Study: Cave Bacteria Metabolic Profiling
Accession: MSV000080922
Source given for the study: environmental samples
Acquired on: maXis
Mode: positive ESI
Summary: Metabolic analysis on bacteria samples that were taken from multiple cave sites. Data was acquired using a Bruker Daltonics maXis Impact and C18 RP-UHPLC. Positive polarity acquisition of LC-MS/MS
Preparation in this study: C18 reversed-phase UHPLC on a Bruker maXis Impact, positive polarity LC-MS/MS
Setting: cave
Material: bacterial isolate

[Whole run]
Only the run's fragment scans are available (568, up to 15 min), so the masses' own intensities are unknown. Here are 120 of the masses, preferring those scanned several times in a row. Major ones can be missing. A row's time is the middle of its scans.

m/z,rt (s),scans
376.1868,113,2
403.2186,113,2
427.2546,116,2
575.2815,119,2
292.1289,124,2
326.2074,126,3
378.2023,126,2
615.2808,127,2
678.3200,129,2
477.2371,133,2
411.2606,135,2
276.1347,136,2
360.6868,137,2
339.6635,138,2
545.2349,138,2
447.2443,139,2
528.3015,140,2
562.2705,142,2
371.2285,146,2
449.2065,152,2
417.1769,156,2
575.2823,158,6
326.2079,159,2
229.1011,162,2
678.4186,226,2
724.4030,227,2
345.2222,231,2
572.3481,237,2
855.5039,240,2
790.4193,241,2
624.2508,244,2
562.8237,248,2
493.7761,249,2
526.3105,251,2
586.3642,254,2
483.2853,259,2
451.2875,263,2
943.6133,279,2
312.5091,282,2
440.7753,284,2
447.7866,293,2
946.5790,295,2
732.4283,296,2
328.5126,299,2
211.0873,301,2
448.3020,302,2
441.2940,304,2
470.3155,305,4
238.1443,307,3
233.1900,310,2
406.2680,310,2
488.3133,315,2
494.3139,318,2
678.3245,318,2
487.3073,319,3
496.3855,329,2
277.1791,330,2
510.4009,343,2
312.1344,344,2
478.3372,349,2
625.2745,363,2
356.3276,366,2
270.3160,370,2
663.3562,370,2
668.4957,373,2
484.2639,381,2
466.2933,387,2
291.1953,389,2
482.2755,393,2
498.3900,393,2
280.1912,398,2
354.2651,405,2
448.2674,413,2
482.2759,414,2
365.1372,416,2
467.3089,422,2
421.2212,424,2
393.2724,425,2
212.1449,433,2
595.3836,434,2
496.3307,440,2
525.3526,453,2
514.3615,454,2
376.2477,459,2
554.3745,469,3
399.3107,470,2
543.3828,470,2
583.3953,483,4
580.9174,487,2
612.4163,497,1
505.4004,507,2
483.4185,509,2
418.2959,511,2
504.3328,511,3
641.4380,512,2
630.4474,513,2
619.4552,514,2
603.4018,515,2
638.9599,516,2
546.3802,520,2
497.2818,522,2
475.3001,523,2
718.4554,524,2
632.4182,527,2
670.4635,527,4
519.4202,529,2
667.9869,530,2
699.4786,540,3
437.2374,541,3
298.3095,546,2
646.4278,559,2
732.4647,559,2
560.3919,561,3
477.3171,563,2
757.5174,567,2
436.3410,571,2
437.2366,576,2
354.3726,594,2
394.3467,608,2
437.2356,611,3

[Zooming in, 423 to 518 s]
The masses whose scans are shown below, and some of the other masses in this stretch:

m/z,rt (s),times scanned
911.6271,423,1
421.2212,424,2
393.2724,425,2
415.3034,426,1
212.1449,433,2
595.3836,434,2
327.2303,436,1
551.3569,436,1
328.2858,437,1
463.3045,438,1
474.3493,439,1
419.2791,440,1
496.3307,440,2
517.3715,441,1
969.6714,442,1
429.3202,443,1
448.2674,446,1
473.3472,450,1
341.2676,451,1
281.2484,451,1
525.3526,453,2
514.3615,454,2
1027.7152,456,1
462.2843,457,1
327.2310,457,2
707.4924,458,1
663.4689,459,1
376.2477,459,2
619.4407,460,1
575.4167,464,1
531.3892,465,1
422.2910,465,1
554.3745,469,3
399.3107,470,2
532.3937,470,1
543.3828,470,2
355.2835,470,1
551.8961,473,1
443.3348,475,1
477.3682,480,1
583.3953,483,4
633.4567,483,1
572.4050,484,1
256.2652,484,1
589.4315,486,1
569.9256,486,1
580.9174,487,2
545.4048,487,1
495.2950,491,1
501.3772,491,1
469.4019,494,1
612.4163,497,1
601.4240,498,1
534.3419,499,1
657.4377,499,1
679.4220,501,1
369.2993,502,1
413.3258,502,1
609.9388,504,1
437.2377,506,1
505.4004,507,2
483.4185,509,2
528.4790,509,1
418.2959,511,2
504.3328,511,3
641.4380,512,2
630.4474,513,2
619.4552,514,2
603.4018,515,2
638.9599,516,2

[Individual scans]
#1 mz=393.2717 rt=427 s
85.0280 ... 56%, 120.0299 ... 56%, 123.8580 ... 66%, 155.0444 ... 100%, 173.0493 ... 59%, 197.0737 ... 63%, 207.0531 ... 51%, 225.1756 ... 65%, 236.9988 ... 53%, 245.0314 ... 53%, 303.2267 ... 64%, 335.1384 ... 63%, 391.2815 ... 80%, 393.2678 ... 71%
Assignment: Tentative composition C20H38N2NaO4+. Another ion of the same compound would help confirm this.

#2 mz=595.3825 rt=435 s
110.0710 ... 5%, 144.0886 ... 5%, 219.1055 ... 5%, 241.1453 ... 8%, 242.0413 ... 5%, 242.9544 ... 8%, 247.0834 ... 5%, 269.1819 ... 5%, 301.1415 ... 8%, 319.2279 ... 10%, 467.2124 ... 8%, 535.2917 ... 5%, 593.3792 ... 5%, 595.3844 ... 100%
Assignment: Tentative composition C31H56NaO9+. Another ion of the same compound would help confirm this.

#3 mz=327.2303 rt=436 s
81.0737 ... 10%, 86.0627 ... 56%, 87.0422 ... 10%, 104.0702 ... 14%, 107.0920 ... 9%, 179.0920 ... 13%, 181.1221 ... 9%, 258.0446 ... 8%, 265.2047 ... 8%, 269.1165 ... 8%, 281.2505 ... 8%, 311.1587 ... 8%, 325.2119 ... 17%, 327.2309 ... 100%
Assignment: Tentative composition C22H31O2+. This scan alone may not settle the call.

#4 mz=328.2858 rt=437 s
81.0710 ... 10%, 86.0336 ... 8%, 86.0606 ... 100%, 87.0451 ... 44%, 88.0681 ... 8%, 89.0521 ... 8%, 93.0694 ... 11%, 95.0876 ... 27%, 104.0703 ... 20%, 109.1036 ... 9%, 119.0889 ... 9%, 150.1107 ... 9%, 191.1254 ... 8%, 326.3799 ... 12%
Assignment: Likely formula C19H37NO3 ([M+H]+, ion C19H38NO3+). This scan alone may not settle the call.
Assigned peaks: 81.0710 C6H9+; 86.0606 C4H8NO+; 87.0451 C4H7O2+; 93.0694 C7H9+; 104.0703 C4H10NO2+; 150.1107 C6H16NO3+

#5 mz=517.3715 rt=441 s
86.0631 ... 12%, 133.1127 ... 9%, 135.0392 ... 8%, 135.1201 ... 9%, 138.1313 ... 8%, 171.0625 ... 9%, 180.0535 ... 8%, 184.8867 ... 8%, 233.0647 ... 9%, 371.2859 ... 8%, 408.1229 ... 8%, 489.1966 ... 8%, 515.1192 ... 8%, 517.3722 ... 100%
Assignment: Tentative composition C26H54NaO8+. Another ion of the same compound would help confirm this.

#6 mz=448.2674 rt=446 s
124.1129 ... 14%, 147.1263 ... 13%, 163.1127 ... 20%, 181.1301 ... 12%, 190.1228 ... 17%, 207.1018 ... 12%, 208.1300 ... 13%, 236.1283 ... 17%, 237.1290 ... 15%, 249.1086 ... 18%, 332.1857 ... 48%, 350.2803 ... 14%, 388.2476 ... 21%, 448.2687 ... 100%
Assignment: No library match. No formula scored well. Neutral losses: C2H4O2 to 388.2476. Small ions: 124.1129 C8H14N+.

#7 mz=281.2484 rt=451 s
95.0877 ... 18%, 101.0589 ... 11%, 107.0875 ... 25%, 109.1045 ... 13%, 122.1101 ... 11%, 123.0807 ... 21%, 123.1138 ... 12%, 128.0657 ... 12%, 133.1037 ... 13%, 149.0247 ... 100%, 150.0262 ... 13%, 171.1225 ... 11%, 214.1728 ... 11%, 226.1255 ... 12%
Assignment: Tentative composition C18H33O2+. This scan alone may not settle the call. Much of the strong signal is not assigned to this ion.

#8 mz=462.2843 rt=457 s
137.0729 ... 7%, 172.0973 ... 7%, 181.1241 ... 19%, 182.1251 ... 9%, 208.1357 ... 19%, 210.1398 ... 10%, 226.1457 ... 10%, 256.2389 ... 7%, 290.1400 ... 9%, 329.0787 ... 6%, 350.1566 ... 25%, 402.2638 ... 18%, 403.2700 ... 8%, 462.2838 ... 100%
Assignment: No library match. No formula scored well. Neutral losses: C2H4O2 to 402.2638.

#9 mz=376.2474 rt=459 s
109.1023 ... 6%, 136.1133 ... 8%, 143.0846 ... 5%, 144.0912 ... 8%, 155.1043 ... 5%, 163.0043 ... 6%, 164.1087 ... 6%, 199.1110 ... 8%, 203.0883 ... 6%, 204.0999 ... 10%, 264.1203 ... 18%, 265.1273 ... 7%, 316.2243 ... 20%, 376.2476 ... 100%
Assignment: Tentative composition C22H34NO4+.

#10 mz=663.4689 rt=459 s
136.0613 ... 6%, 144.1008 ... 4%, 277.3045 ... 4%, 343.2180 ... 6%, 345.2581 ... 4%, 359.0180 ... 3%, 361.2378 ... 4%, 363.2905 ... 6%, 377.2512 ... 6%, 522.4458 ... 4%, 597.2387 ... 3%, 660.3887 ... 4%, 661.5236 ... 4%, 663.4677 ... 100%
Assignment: Tentative composition C33H68NaO11+. Another ion of the same compound would help confirm this.

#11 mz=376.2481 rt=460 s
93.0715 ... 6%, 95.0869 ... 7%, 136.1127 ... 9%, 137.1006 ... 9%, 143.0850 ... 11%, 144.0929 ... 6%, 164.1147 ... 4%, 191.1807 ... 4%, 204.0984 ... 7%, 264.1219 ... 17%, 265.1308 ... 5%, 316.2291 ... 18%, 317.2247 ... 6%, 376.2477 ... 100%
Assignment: Tentative composition C22H34NO4+.
Assigned peaks: 93.0715 C7H9+; 95.0869 C7H11+; 136.1127 C9H14N+; 143.0850 C11H11+; 191.1807 C14H23+; 264.1219 C14H18NO4+; 316.2291 C20H30NO2+ loss of C2H4O2; 376.2477 C22H34NO4+ (precursor)

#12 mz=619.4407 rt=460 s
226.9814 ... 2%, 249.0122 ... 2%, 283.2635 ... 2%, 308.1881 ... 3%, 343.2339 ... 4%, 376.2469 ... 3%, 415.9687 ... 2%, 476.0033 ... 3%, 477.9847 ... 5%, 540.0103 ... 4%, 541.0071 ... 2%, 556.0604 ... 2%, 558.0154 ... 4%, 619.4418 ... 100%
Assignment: Tentative composition C31H64NaO10+. Another ion of the same compound would help confirm this.

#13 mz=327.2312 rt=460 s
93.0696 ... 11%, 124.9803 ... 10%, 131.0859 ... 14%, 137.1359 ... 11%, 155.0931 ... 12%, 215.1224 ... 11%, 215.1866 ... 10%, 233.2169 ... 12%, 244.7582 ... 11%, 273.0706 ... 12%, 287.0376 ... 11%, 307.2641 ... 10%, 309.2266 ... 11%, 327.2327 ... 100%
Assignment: Tentative composition C22H31O2+.

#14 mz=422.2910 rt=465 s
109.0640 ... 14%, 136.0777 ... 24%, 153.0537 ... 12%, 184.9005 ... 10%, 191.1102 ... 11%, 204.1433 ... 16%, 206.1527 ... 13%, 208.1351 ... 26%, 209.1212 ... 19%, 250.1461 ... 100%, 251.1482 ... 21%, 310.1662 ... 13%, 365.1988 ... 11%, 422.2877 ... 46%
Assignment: Tentative composition C24H40NO5+. This scan alone may not settle the call.
Assigned peaks: 109.0640 C7H9O+; 153.0537 C8H9O3+; 206.1527 C13H20NO+; 208.1351 C12H18NO2+; 250.1461 C14H20NO3+; 310.1662 C16H24NO5+; 422.2877 C24H40NO5+ (precursor)

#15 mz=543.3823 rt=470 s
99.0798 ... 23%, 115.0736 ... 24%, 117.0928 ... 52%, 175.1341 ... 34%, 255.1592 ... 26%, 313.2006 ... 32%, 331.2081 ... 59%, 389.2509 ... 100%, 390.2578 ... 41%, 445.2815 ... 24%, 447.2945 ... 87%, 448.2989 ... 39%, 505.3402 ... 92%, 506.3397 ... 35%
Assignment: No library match. Candidate ion formulas, none certain: C29H55N2O5S+ 0.11. Small ions: 117.0928 C6H13O2+.

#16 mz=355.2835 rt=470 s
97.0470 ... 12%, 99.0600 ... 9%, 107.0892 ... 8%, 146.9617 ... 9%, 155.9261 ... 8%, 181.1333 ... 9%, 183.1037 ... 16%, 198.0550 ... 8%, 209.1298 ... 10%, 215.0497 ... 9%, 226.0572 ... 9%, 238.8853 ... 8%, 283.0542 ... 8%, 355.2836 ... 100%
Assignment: Tentative composition C21H39O4+. Another ion of the same compound would help confirm this.

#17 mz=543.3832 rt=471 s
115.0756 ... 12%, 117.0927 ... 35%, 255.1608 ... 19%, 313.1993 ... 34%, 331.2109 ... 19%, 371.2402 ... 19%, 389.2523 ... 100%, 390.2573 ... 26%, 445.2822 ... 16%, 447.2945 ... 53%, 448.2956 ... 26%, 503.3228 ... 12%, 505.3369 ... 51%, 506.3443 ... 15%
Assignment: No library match. No formula scored well. Small ions: 117.0927 C6H13O2+.

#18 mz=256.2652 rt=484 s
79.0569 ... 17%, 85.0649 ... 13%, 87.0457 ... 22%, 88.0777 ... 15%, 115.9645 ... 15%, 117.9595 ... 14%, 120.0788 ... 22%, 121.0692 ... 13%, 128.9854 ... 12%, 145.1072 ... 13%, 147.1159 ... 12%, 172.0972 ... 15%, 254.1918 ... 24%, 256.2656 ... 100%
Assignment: Tentative composition C16H34NO+. This scan alone may not settle the call. Much of the strong signal is not assigned to this ion.

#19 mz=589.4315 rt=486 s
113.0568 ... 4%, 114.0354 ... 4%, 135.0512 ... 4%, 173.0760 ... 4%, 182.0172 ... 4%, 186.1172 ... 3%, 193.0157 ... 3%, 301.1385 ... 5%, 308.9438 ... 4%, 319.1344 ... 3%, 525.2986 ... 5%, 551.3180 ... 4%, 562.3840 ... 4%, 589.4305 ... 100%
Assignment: Tentative composition C30H62NaO9+. Another ion of the same compound would help confirm this.

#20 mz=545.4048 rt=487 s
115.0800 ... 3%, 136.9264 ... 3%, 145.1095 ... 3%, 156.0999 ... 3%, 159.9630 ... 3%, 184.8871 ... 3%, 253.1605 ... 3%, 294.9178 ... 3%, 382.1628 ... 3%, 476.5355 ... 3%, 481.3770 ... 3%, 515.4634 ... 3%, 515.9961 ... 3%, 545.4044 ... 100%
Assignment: Tentative composition C28H58NaO8+. Another ion of the same compound would help confirm this.

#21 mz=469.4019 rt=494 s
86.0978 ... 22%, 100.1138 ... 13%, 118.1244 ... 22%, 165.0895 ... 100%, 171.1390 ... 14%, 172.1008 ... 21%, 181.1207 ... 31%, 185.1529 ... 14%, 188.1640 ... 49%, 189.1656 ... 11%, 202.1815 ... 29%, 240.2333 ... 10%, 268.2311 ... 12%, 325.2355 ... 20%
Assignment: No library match. Candidate ion formulas, none certain: C27H53N2O4+ 0.31. Small ions: 118.1244 C6H16NO+, 100.1138 C6H14N+, 86.0978 C5H12N+.

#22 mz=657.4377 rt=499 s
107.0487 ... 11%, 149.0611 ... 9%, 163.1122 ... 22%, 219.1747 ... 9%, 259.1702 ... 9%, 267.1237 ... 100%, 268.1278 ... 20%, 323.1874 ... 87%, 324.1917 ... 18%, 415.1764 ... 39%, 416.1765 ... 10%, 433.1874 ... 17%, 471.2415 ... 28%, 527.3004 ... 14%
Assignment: [M+H]+ of C39H60O8; best candidate, uncertain: CC(C)(C)c1cc(CCC(=O)OCC(CO)(CO)COC(=O)CCc2cc(C(C)(C)C)c(O)c(C(C)(C)C)c2)cc(C(C)(C)C)c1O.
Assigned peaks: 107.0487 C7H7O+; 149.0611 C9H9O2+; 163.1122 C11H15O+; 219.1747 C15H23O+; 259.1702 C17H23O2+; 267.1237 C14H19O5+; 323.1874 C18H27O5+; 415.1764 C23H27O7+; 433.1874 C23H29O8+; 471.2415 C27H35O7+; 527.3004 C31H43O7+
Ranked candidates for C39H60O8 [M+H]+: CC(C)(C)c1cc(CCC(=O)OCC(CO)(CO)COC(=O)CCc2cc(C(C)(C)C)c(O)c(C(C)(C)C)c2)cc(C(C)(C)C)c1O: 64%; CC(C)(C)c1cc(CCC(=O)OCC(C)(COC(=O)CCc2cc(C(C)(C)C)c(O)c(C(C)(C)C)c2)C(O)O)cc(C(C)(C)C)c1O: 7%; not listed: 29%

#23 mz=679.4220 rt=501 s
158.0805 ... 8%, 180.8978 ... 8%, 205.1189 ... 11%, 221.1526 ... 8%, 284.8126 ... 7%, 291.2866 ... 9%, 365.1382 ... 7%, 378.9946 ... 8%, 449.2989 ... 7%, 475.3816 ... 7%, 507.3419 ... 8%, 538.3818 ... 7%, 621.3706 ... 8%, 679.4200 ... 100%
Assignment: Comes out with scan 22, and the two masses fit one molecule, C39H60O8, as [M+H]+ there and [M+Na]+ here. [M+Na]+ of C39H60O8; best candidate, uncertain: CC(C)(C)c1cc(CCC(=O)OCC(CO)(CO)COC(=O)CCc2cc(C(C)(C)C)c(O)c(C(C)(C)C)c2)cc(C(C)(C)C)c1O. Class: Benzene and substituted derivatives. Another ion of the same compound would help confirm this.
Assigned peaks: 205.1189 C11H18NaO2+; 449.2989 C28H42NaO3+; 621.3706 C36H54NaO7+ loss of C3H6O; 679.4200 C39H60NaO8+ (precursor)

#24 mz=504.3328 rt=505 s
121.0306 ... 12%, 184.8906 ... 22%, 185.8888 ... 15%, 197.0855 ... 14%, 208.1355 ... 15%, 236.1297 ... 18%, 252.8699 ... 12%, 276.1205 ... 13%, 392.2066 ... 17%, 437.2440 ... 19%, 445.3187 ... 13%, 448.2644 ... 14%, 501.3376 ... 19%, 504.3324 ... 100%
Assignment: Tentative composition C27H47NNaO6+. This scan alone may not settle the call.

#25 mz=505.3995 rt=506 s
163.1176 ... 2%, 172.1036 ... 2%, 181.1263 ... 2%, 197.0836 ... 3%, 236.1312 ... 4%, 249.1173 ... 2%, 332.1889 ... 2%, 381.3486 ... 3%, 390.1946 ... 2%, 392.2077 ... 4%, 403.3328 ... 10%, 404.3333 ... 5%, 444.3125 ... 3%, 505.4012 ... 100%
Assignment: Tentative composition C28H54N2NaO4+. Another ion of the same compound would help confirm this.

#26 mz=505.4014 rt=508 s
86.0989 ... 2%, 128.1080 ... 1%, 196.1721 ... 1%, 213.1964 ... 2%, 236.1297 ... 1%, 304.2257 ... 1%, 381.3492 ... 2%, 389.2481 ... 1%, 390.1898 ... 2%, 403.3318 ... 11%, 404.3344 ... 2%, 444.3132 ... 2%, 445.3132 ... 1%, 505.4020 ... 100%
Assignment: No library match. Candidate ion formulas, none certain: C30H53N2O4+ 0.50.

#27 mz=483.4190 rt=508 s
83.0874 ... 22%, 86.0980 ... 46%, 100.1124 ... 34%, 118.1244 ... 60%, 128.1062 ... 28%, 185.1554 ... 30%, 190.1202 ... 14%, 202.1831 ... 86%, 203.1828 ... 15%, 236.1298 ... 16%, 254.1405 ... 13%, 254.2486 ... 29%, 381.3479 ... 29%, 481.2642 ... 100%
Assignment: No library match. No formula scored well. Small ions: 118.1244 C6H16NO+, 100.1124 C6H14N+, 86.0980 C5H12N+, 83.0874 C6H11+.

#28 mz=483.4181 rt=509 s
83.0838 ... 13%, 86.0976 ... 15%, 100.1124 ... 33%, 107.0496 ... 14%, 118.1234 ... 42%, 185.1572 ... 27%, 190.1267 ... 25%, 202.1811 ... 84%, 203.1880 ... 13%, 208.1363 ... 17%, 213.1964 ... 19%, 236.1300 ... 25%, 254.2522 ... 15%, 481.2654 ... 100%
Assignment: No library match. No formula scored well. Small ions: 118.1234 C6H16NO+, 100.1124 C6H14N+, 86.0976 C5H12N+, 83.0838 C6H11+.

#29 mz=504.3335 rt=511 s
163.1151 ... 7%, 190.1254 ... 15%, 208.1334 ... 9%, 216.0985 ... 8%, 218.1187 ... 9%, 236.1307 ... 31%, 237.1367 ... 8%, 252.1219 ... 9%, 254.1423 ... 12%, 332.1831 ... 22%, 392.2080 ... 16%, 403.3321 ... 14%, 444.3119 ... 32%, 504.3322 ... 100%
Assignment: Likely formula C27H47NO6 ([M+Na]+, ion C27H47NNaO6+). This scan alone may not settle the call.
Assigned peaks: 216.0985 C11H15NNaO2+; 218.1187 C13H16NO2+; 236.1307 C13H18NO3+; 332.1831 C17H27NNaO4+; 392.2080 C19H31NNaO6+; 504.3322 C27H47NNaO6+ (precursor)

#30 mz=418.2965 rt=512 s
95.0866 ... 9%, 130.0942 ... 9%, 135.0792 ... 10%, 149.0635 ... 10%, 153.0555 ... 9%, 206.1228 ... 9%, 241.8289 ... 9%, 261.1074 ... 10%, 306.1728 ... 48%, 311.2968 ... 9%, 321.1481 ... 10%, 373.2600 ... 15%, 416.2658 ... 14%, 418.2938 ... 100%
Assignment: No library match. No formula scored well. Small ions: 95.0866 C7H11+.

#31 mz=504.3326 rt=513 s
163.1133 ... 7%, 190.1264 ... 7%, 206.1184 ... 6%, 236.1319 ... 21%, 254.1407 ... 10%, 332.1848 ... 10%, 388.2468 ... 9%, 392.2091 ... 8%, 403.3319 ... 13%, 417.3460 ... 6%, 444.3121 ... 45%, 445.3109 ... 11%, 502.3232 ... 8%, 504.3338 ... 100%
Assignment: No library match. No formula scored well. Neutral losses: C2H4O2 to 444.3121.

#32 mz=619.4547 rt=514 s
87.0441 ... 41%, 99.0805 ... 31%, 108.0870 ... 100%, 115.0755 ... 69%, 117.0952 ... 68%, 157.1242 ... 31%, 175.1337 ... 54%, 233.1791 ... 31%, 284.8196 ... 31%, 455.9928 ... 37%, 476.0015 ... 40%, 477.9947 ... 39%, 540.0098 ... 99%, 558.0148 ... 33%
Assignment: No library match. No formula scored well. Small ions: 157.1242 C9H17O2+, 87.0441 C4H7O2+.

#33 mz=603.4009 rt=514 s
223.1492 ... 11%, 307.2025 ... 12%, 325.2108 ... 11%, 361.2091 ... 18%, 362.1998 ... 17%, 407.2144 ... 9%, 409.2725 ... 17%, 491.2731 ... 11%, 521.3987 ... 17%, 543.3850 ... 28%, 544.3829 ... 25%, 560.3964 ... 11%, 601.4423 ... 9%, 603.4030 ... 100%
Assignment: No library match. No formula scored well. Neutral losses: HNCO to 560.3964, C2H4O2 to 543.3850.

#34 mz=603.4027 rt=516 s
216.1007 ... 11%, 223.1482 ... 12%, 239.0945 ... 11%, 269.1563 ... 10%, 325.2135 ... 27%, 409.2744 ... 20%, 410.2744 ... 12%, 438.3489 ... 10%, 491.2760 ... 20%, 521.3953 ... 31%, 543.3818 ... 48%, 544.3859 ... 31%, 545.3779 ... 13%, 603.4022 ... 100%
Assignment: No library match. No formula scored well. Neutral losses: C2H4O2 to 543.3818.

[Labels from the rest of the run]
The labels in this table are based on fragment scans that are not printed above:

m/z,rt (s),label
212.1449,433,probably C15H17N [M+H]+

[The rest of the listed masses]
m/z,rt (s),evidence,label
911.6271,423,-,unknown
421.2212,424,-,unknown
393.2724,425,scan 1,tentatively C20H38N2NaO4+
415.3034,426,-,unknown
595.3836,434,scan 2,tentatively C31H56NaO9+
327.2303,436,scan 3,tentatively C22H31O2+
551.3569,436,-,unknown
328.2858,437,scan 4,probably C19H37NO3 [M+H]+
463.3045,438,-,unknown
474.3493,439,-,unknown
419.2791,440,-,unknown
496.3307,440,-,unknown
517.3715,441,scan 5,tentatively C26H54NaO8+
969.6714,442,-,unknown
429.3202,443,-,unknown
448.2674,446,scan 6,unknown
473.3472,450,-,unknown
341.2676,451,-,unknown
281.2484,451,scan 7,tentatively C18H33O2+ (the spectrum may be mixed)
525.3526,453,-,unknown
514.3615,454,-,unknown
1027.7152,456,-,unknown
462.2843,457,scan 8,unknown
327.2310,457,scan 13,tentatively C22H31O2+
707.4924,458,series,"probably a PEG-type polymer or detergent, in a series 44.026 Da apart in neutral mass"
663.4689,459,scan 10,"tentatively C33H68NaO11+, in a PEG-type series, so probably a contaminant"
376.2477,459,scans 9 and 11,tentatively C22H34NO4+
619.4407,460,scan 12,"tentatively C31H64NaO10+, in a PEG-type series, so probably a contaminant"
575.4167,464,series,"probably a PEG-type polymer or detergent, in a series 44.026 Da apart in neutral mass"
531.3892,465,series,"probably a PEG-type polymer or detergent, in a series 44.026 Da apart in neutral mass"
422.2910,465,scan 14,tentatively C24H40NO5+
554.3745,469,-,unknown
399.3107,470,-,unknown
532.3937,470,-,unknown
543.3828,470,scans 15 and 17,unknown
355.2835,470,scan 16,tentatively C21H39O4+
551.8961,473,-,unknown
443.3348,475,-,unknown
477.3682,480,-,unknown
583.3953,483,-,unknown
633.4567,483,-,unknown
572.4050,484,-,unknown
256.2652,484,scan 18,tentatively C16H34NO+ (the spectrum may be mixed)
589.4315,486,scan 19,tentatively C30H62NaO9+
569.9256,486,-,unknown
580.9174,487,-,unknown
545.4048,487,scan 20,tentatively C28H58NaO8+
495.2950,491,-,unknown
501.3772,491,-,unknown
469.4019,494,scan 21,unknown
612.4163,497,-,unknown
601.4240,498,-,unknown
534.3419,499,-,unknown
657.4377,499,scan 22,"tentatively CC(C)(C)c1cc(CCC(=O)OCC(CO)(CO)COC(=O)CCc2cc(C(C)(C)C)c(O)c(C(C)(C)C)c2)cc(C(C)(C)C)c1O, C39H60O8 [M+H]+, usually a lab contaminant"
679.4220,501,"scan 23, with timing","probably [M+Na]+ of the molecule that gives 657.4377 (C39H60O8), usually a lab contaminant"
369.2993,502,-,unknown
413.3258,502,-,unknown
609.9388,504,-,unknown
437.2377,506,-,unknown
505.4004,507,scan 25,tentatively C28H54N2NaO4+
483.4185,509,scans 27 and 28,unknown
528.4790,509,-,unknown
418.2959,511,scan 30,unknown
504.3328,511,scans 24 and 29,probably C27H47NO6 [M+Na]+
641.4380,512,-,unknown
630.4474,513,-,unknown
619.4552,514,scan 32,unknown
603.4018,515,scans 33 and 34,unknown
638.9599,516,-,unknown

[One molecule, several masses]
- At 499 s, 2 masses probably come from one molecule, tentatively CC(C)(C)c1cc(CCC(=O)OCC(CO)(CO)COC(=O)CCc2cc(C(C)(C)C)c(O)c(C(C)(C)C)c2)cc(C(C)(C)C)c1O (C39H60O8), usually a lab contaminant: 657.4377 [M+H]+ and 679.4220 [M+Na]+.